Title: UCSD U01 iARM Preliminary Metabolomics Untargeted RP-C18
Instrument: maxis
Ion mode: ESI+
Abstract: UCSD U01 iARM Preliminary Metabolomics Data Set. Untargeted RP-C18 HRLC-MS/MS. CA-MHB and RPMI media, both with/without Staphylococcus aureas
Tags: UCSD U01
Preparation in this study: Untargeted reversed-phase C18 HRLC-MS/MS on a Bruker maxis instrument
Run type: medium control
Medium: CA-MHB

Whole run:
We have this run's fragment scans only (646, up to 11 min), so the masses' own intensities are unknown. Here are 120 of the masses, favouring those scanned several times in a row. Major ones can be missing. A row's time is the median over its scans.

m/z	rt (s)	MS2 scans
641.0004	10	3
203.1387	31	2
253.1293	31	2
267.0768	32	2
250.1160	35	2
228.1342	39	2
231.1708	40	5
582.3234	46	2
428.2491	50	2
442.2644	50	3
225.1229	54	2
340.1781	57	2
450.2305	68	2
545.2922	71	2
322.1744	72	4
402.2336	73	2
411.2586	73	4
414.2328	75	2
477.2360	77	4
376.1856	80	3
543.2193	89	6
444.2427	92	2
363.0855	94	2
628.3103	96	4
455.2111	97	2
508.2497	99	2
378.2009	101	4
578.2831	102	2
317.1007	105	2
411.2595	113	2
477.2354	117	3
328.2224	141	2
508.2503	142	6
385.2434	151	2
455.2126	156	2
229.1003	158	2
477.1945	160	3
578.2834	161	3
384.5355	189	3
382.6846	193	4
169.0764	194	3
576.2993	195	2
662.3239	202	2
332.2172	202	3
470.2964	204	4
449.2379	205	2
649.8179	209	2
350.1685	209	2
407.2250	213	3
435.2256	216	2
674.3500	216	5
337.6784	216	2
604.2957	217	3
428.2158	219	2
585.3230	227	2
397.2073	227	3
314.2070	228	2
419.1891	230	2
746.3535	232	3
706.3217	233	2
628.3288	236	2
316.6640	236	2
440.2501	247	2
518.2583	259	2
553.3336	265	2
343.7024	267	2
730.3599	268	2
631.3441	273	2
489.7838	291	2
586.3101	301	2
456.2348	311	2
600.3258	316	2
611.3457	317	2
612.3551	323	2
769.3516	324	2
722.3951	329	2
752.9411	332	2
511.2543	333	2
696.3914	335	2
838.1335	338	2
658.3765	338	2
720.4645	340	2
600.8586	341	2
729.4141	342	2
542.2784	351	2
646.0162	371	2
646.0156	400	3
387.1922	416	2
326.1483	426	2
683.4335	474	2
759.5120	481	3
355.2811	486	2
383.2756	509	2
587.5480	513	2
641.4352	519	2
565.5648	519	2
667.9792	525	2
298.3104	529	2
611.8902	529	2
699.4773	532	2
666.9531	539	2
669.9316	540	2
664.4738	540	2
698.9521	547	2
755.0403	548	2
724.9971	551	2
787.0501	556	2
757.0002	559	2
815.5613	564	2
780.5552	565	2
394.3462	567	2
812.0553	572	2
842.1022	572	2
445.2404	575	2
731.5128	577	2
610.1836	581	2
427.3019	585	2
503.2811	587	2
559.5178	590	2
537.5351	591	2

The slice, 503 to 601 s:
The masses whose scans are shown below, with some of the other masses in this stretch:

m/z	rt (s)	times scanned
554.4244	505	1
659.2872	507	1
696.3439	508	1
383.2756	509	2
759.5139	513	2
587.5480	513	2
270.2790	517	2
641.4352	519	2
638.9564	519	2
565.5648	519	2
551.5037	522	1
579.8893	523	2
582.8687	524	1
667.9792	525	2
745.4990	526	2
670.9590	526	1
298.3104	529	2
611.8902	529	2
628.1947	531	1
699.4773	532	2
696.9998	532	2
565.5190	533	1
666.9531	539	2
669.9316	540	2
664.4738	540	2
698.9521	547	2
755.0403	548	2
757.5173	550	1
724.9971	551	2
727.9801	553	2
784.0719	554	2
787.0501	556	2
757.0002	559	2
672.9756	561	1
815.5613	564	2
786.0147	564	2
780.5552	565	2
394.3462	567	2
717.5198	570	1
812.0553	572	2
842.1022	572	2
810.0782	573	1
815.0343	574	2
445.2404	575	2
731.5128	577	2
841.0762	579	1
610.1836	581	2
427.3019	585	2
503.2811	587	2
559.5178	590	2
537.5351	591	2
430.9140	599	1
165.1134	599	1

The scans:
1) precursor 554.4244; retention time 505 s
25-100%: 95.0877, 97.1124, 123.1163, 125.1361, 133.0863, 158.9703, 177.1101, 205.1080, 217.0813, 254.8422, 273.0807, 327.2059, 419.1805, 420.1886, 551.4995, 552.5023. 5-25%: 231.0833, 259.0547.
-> Small ions: 95.0877 C7H11+. No formula scored well. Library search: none.

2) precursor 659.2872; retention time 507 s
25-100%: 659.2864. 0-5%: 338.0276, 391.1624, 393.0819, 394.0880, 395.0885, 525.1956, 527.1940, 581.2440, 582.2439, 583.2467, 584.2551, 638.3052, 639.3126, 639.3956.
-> Losses from the precursor: C6H6 to 581.2440. Peaks explained: 525.1956 C27H36NaO5P2+, 393.0819 C13H24NaO8P2+. Best ion formula, uncertain: C33H50NaO8P2+.

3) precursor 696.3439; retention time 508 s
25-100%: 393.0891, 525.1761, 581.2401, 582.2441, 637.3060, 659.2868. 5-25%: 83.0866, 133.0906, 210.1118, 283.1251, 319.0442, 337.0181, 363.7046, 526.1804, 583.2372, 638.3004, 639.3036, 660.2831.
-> Small ions: 83.0866 C6H11+. No formula scored well. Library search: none.

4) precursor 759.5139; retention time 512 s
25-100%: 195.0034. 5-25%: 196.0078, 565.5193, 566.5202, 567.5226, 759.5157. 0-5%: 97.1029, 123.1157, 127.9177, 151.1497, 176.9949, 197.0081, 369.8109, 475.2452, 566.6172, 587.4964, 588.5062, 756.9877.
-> C39H77NaO10P+; most likely C39H77O10P as [M+Na]+. No structure assigned. (p = 0.91)

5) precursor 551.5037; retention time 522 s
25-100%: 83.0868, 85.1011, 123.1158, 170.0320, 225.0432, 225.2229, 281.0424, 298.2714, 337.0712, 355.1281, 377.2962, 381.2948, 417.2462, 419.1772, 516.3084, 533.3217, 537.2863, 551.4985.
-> Peaks explained: 225.2229 C15H29O+, 123.1158 C9H15+, 85.1011 C6H13+, 83.0868 C6H11+. Best ion formula, uncertain: C35H67O4+.

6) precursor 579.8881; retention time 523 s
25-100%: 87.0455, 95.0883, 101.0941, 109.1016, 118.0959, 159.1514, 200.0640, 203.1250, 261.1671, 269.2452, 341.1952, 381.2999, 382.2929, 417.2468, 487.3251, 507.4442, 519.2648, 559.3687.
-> Small ions: 159.1514 C8H19N2O+, 87.0455 C4H7O2+. No formula scored well. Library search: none.

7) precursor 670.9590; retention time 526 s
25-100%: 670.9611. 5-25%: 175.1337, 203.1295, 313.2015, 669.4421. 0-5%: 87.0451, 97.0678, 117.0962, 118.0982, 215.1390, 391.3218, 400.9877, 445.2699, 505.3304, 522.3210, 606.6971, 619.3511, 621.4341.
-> Small ions: 118.0982 C4H12N3O+, 87.0451 C4H7O2+. No formula scored well. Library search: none.

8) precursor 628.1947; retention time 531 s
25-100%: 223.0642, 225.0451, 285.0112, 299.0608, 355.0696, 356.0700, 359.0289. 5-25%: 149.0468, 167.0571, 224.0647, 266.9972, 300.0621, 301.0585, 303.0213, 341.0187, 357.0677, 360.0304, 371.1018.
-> Likely siloxane background ion. (p = 0.95)

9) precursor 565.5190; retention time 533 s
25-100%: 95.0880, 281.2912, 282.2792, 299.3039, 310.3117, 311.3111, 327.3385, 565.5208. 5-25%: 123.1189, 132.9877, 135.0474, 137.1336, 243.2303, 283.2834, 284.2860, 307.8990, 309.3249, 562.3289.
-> Small ions: 137.1336 C10H17+, 123.1189 C9H15+. No formula scored well. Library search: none.

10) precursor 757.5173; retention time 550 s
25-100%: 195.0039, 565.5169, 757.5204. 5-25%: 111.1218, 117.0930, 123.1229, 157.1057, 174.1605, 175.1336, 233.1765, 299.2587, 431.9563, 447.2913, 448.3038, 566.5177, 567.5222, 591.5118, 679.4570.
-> Small ions: 174.1605 C8H20N3O+, 117.0930 C6H13O2+. No formula scored well. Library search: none.

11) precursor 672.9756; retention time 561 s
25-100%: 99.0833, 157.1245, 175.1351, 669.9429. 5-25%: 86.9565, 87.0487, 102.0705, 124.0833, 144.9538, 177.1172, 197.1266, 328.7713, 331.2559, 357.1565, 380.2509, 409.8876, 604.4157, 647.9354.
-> Small ions: 157.1245 C9H17O2+. No formula scored well. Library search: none.

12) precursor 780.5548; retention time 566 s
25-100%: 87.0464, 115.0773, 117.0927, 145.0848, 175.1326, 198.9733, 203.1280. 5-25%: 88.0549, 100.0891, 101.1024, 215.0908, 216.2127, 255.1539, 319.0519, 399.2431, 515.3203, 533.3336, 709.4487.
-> Small ions: 115.0773 C6H11O2+. No formula scored well. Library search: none.

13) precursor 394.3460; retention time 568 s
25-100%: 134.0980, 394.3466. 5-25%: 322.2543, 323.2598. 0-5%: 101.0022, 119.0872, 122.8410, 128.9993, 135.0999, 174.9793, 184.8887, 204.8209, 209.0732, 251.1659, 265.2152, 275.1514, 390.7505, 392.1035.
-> Fragments: 322.2543 C23H32N+, 134.0980 C9H12N+, 119.0872 C9H11+. C28H44N+; most likely C28H43N as [M+H]+. No structure assigned. (p = 0.98) Likely class: Benzene and substituted derivatives.

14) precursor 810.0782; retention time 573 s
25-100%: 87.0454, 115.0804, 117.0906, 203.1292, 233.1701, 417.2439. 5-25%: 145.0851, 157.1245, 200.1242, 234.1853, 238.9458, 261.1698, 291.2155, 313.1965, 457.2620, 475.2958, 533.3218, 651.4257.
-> Small ions: 157.1245 C9H17O2+, 87.0454 C4H7O2+. No formula scored well. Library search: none.

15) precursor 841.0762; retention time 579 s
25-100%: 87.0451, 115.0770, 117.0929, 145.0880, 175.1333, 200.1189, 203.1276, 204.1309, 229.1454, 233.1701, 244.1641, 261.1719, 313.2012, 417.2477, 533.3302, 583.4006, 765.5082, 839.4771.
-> Small ions: 117.0929 C6H13O2+, 87.0451 C4H7O2+. No formula scored well. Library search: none.

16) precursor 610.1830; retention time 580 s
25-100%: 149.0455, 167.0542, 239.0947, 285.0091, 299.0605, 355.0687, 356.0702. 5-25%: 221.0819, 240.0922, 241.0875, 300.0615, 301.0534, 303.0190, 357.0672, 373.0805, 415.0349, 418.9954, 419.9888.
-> Likely siloxane background ion. (p = 0.95)

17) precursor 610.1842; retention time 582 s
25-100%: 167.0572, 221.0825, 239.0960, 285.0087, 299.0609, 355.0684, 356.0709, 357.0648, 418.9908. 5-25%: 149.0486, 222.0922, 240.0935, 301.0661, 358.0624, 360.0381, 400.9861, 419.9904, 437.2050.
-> Likely siloxane background ion. (p = 0.95)

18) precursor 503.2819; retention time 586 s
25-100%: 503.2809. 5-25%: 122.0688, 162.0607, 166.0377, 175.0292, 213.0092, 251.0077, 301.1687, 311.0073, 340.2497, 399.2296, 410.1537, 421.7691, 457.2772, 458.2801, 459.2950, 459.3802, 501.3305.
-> Losses from the precursor: CO2 to 459.2950, CH2O2 to 457.2772. No formula scored well. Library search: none.

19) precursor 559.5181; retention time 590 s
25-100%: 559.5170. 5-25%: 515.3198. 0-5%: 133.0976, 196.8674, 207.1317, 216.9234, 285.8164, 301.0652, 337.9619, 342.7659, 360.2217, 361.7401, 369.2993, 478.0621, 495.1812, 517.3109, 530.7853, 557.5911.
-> Ion formula C34H68N2NaO2+; adduct and structure open. Another ion of the same compound would help confirm this.

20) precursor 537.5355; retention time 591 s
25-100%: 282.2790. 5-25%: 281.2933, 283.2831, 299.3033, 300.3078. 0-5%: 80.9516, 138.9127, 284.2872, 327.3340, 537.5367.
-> Candidate ion formulas, none certain: C34H69N2O2+ 0.37. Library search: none.

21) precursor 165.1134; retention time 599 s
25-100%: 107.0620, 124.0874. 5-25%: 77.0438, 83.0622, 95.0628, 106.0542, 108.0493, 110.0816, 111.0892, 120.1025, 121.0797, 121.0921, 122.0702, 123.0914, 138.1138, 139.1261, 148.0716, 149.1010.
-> Fragment formulas: 124.0874 C6H10N3+, 123.0914 C7H11N2+, 107.0620 C6H7N2+. Ion formula C8H13N4+; adduct and structure open. (p = 0.93)

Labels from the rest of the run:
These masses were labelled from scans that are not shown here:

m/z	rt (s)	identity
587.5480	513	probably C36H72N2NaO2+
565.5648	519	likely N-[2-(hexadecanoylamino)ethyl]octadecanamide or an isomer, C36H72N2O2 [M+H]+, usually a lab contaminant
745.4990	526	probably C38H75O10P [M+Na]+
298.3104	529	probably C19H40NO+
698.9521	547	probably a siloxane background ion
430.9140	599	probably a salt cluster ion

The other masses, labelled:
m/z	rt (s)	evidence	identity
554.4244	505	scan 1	not assigned
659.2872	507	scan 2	tentatively C33H50NaO8P2+
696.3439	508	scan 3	not assigned
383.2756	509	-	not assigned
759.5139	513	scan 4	probably C39H77O10P [M+Na]+
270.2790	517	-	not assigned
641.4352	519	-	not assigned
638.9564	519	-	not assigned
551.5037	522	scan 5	tentatively C35H67O4+
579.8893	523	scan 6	not assigned
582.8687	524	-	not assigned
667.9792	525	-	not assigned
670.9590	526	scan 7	not assigned
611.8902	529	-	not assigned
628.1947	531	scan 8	probably a siloxane background ion
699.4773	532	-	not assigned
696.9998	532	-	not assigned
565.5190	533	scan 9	not assigned
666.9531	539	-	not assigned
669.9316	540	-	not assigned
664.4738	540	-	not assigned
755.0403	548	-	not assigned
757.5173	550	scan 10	not assigned
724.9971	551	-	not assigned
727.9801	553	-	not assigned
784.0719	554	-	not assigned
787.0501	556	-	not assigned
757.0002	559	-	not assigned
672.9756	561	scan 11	not assigned
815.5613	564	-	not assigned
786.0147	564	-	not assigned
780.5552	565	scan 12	not assigned
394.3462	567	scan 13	probably C28H43N [M+H]+
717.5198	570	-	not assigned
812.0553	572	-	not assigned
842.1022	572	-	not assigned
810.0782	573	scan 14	not assigned
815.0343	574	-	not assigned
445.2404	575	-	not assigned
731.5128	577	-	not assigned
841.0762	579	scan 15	not assigned
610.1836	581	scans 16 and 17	probably a siloxane background ion
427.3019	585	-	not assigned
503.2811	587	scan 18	not assigned
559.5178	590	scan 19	probably C34H68N2NaO2+
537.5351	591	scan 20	not assigned
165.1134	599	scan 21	C8H13N4+